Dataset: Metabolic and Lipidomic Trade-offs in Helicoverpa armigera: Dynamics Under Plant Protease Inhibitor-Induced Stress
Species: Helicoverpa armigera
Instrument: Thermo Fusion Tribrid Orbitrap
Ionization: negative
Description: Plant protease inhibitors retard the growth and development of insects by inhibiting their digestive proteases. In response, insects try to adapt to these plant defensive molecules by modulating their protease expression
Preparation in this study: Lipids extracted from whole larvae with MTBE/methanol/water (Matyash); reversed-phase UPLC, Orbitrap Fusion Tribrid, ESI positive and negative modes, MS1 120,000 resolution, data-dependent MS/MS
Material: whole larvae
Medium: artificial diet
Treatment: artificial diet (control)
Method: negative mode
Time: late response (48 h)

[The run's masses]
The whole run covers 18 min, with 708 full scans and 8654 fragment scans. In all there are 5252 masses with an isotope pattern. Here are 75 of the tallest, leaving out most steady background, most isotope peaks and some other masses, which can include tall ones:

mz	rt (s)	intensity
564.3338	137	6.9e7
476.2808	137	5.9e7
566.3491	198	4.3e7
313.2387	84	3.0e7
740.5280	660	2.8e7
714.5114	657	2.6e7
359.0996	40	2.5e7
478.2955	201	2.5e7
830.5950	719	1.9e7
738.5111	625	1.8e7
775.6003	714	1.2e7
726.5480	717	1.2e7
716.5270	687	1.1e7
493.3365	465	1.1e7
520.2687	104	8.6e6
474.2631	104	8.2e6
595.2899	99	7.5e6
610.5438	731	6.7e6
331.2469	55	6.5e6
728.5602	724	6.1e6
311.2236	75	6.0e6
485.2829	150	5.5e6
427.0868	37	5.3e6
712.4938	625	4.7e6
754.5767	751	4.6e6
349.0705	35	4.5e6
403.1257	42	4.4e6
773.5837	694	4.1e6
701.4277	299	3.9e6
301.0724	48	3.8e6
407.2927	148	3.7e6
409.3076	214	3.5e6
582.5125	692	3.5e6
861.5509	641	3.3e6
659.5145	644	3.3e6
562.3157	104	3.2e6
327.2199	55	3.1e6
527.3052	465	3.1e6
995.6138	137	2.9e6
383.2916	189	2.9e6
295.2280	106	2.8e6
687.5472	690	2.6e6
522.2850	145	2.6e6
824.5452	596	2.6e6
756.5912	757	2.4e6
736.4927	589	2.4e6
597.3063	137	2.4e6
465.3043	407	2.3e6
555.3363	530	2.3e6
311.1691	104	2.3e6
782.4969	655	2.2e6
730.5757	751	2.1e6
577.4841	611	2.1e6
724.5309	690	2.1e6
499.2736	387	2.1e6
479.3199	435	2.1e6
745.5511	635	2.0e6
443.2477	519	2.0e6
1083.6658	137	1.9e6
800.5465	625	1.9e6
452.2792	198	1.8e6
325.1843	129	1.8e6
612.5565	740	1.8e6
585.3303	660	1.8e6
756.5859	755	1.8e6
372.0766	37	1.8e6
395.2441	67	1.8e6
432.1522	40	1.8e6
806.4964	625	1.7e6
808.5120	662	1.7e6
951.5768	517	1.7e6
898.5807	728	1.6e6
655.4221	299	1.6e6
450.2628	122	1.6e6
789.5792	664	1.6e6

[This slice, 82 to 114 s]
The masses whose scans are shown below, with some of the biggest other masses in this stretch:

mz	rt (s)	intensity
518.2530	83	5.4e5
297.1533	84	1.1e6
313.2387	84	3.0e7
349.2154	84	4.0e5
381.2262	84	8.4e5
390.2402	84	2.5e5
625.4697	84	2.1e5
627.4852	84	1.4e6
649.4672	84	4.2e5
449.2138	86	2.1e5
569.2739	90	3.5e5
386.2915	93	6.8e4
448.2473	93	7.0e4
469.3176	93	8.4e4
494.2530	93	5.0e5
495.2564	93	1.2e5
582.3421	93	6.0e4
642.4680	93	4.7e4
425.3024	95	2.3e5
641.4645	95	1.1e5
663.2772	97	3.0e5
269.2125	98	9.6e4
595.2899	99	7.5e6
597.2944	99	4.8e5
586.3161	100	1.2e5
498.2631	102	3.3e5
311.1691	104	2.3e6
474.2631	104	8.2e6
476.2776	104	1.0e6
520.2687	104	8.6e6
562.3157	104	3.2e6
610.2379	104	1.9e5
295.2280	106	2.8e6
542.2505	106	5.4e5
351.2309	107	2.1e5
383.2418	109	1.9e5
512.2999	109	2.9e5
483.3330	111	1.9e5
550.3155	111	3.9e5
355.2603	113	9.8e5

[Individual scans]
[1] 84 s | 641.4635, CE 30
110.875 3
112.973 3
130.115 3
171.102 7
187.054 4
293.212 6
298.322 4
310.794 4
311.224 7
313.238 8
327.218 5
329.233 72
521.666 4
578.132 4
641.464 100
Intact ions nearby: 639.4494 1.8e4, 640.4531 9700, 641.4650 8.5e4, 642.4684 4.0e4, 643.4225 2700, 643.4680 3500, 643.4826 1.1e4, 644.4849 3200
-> Best ion formula, uncertain: C36H65O9-. (p = 0.54).
Peak formulas, by exact mass:
- 641.464 precursor
- 329.233 C18H33O5-
- 327.218 C18H31O5-
- 313.238 C18H33O4-
- 311.224 C18H31O4-
- 293.212 C18H29O3-
- 171.102 C9H15O3-

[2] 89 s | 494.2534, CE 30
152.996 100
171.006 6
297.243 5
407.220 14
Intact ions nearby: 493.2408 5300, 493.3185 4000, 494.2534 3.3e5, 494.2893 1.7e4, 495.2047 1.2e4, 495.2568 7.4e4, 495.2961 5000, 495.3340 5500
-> Lipid LPS 16:1 (C22H42NO9P, [M-H]-); chains and positions are not fixed. (p = 0.91).
Peak formulas, by exact mass:
- 407.220 C19H36O7P- (C3H5NO2 lost)
- 297.243 C18H33O3-
- 171.006 C3H8O6P-
- 152.996 C3H6O5P-

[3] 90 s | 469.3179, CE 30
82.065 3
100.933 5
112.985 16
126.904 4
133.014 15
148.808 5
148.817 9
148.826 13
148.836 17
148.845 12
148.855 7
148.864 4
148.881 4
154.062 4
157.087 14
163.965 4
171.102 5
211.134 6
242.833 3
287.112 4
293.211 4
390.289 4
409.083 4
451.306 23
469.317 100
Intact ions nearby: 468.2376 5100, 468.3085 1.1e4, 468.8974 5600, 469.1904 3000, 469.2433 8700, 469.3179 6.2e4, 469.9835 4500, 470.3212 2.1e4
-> C26H45O7-; most likely C26H46O7 as [M-H]-. No structure assigned.

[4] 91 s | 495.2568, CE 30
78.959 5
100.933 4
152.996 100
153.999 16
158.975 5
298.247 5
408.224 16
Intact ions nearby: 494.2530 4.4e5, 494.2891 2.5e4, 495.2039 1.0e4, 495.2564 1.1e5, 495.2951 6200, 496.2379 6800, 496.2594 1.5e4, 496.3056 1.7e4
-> The ion is C22H41NO9P-. What was isolated is the M+1 isotope of that ion. (p = 0.98)

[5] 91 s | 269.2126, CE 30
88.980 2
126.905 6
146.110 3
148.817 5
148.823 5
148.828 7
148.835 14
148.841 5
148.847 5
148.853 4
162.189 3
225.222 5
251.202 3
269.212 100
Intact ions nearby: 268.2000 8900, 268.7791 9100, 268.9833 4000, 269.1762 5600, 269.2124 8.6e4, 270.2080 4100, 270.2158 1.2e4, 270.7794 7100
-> Best ion formula, uncertain: C16H29O3-.

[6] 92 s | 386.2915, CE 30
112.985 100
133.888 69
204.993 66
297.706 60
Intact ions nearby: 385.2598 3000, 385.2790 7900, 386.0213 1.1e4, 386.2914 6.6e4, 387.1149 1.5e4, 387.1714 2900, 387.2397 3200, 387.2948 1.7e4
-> Best ion formula, uncertain: C21H40NO5-. Some main peaks are unassigned, so the spectrum may be mixed.

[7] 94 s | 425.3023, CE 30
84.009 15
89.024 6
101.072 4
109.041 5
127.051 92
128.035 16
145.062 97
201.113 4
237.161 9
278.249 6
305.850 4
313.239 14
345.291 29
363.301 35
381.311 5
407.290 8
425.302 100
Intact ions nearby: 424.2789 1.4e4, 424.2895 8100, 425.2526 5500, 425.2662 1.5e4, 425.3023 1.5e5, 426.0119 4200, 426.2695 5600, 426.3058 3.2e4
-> C23H41N2O5-; most likely C23H42N2O5 as [M-H]-. No structure assigned. (p = 0.99). Class: Carboxylic acids and derivatives.
Peak formulas, by exact mass:
- 425.302 precursor
- 407.290 C23H39N2O4- (H2O lost)
- 381.311 C22H41N2O3- (CO2 lost)
- 363.301 C22H39N2O2- (CH2O3 lost)
- 345.291 C22H37N2O- (CH4O4 lost)
- 313.239 C18H33O4-
- 278.249 C18H32NO-
- 237.161 C13H21N2O2-
- 201.113 C10H17O4-
- 145.062 C5H9N2O3-
- 128.035 C5H6NO3-
- 127.051 C5H7N2O2-
- 109.041 C5H5N2O-
- 101.072 C4H9N2O-
- 89.024 C3H5O3-
- 84.009 C3H2NO2-
Possible structures for C23H42N2O5 [M-H]- (probability):
- 5% CCCCCCCCC1OC1CCCCCCCC(=O)NC(CCC(N)=O)C(=O)O (in silico)
- 95% none of these

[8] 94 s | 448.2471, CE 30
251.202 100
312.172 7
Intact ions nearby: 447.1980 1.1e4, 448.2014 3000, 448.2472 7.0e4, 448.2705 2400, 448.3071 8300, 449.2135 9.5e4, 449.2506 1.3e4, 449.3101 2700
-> Lipid: LPE 16:2 (C21H40NO7P, [M-H]-).
Peak formulas, by exact mass:
- 312.172 C16H27NO3P-
- 251.202 C16H27O2-

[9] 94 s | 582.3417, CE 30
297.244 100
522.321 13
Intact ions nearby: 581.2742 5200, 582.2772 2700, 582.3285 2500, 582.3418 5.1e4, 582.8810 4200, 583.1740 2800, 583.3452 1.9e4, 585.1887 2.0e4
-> Probably LPC 18:1;O, C26H52NO8P, as [M+HCOO]-. (p = 0.74).
Peak formulas, by exact mass:
- 522.321 C25H49NO8P- (C2H4O2 lost)
- 297.244 C18H33O3-

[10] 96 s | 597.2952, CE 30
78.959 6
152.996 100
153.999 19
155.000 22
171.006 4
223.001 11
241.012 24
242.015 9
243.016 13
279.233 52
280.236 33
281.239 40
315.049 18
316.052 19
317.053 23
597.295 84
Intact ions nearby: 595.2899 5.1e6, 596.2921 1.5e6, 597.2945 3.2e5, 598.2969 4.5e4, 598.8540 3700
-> Best ion formula, uncertain: C27H48O12P-. What was isolated is the M+2 isotope of that ion. (p = 0.54)

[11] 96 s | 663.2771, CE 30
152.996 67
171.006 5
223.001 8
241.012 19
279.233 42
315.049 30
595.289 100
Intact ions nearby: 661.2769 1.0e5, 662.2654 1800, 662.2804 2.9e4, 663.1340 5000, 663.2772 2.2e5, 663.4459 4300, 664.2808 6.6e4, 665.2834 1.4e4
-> Best ion formula, uncertain: C30H48O14P-. This ion alone may not settle the call. (p = 0.81).
Peak formulas, by exact mass:
- 315.049 C9H16O10P-
- 279.233 C18H31O2-
- 241.012 C6H10O8P-
- 223.001 C6H8O7P-
- 171.006 C3H8O6P-
- 152.996 C3H6O5P-

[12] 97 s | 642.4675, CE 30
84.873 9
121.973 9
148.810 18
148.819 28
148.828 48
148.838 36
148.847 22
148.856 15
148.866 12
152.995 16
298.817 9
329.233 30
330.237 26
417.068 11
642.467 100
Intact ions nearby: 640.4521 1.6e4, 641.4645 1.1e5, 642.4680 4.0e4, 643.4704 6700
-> Best ion formula, uncertain: C36H65O9-. What was isolated is the M+1 isotope of that ion.

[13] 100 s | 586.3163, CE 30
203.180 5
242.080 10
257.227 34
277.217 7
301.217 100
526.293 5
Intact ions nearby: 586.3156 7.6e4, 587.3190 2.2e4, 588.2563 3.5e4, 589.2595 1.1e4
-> Lipid: LPC 20:5 (C28H48NO7P, [M+HCOO]-). Double-bond position and branching are not determined.
Peak formulas, by exact mass:
- 526.293 C27H45NO7P- (C2H4O2 lost)
- 301.217 C20H29O2-
- 277.217 C18H29O2-
- 257.227 C19H29-
- 242.080 C7H17NO6P-
- 203.180 C15H23-

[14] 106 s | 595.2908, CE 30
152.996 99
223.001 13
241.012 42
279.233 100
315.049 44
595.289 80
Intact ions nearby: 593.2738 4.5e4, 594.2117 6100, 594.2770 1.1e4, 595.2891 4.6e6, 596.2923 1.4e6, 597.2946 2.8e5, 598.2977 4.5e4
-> LPI 18:2, C27H49O12P, [M-H]-; lysophosphatidylinositol by its class-specific fragments.
Peak formulas, by exact mass:
- 595.289 precursor
- 315.049 C9H16O10P-
- 279.233 C18H31O2-
- 241.012 C6H10O8P-
- 223.001 C6H8O7P-
- 152.996 C3H6O5P-

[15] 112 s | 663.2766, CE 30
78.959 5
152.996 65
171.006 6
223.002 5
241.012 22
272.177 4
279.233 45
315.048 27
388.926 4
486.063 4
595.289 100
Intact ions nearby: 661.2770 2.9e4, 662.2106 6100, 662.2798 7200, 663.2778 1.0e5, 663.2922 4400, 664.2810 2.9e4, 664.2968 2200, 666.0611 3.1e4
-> Comes out with scan 14, and the two masses fit one molecule, C27H49O12P, as [M-H]- there and [M-H+HCOONa]- here. Tentatively the lipid LPI 18:2 (C27H49O12P, [M-H+HCOONa]-). This ion alone may not settle the call. (p = 0.54).
Peak formulas, by exact mass:
- 279.233 C18H31O2-
- 78.959 O3P-

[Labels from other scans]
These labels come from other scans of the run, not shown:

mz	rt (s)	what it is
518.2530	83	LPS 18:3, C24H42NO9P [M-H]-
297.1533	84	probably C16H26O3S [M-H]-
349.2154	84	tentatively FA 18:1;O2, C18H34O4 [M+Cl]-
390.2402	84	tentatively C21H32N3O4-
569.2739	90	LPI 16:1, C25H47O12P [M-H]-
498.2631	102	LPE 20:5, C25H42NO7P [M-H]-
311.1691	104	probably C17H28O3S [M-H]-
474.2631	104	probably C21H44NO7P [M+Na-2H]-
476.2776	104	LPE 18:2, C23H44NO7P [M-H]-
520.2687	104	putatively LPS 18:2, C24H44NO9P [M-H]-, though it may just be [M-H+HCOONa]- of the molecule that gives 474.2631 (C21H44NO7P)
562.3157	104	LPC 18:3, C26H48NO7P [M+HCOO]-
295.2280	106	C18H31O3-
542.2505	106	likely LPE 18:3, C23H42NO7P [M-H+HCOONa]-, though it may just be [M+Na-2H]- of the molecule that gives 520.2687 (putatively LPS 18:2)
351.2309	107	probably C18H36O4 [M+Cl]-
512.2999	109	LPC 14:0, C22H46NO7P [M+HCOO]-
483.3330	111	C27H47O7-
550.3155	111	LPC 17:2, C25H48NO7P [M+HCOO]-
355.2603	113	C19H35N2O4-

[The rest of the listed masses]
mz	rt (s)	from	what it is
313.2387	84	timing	probably [M-H]- of the molecule that gives 349.2154 (tentatively FA 18:1;O2)
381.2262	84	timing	probably [M-H+HCOONa]- of the molecule that gives 349.2154 (tentatively FA 18:1;O2)
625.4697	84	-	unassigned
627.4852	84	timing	probably [2M-H]- of the molecule that gives 349.2154 (tentatively FA 18:1;O2)
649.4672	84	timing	probably [2M+Na-2H]- of the molecule that gives 349.2154 (tentatively FA 18:1;O2)
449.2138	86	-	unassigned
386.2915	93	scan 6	tentatively C21H40NO5- (the spectrum may be mixed)
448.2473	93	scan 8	LPE 16:2, C21H40NO7P [M-H]-
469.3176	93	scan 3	probably C26H46O7 [M-H]-
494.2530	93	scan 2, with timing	LPS 16:1, C22H42NO9P [M-H]-, though it may just be [M+HCOO]- of the molecule that gives 448.2473 (LPE 16:2)
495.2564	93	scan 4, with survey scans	probably an isotope peak of 494.2530
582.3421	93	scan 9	likely LPC 18:1;O, C26H52NO8P [M+HCOO]-
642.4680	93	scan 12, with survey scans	probably an isotope peak of 641.4645
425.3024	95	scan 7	probably C23H42N2O5 [M-H]-
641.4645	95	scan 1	tentatively C36H65O9-
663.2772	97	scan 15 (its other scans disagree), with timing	probably [M-H+HCOONa]- of the molecule that gives 595.2899 (LPI 18:2)
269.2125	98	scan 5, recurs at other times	tentatively C16H29O3- (perhaps background, or a peak's tail)
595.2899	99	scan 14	LPI 18:2, C27H49O12P [M-H]-
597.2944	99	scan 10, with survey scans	probably an isotope peak of 595.2899
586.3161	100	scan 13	LPC 20:5, C28H48NO7P [M+HCOO]-
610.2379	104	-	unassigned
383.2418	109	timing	probably [M-H+HCOONa]- of the molecule that gives 351.2309 (C18H36O4)

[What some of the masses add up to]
- At 84 s, 5 masses probably come from one molecule, tentatively FA 18:1;O2 (C18H34O4): 349.2154 [M+Cl]-, 313.2387 [M-H]-, 381.2262 [M-H+HCOONa]-, 627.4852 [2M-H]- and 649.4672 [2M+Na-2H]-.
- At 99 s, 2 masses probably come from one molecule, LPI 18:2 (C27H49O12P): 595.2899 [M-H]- and 663.2772 [M-H+HCOONa]-.
- At 107 s, 2 masses probably come from one molecule, C18H36O4: 351.2309 [M+Cl]- and 383.2418 [M-H+HCOONa]-.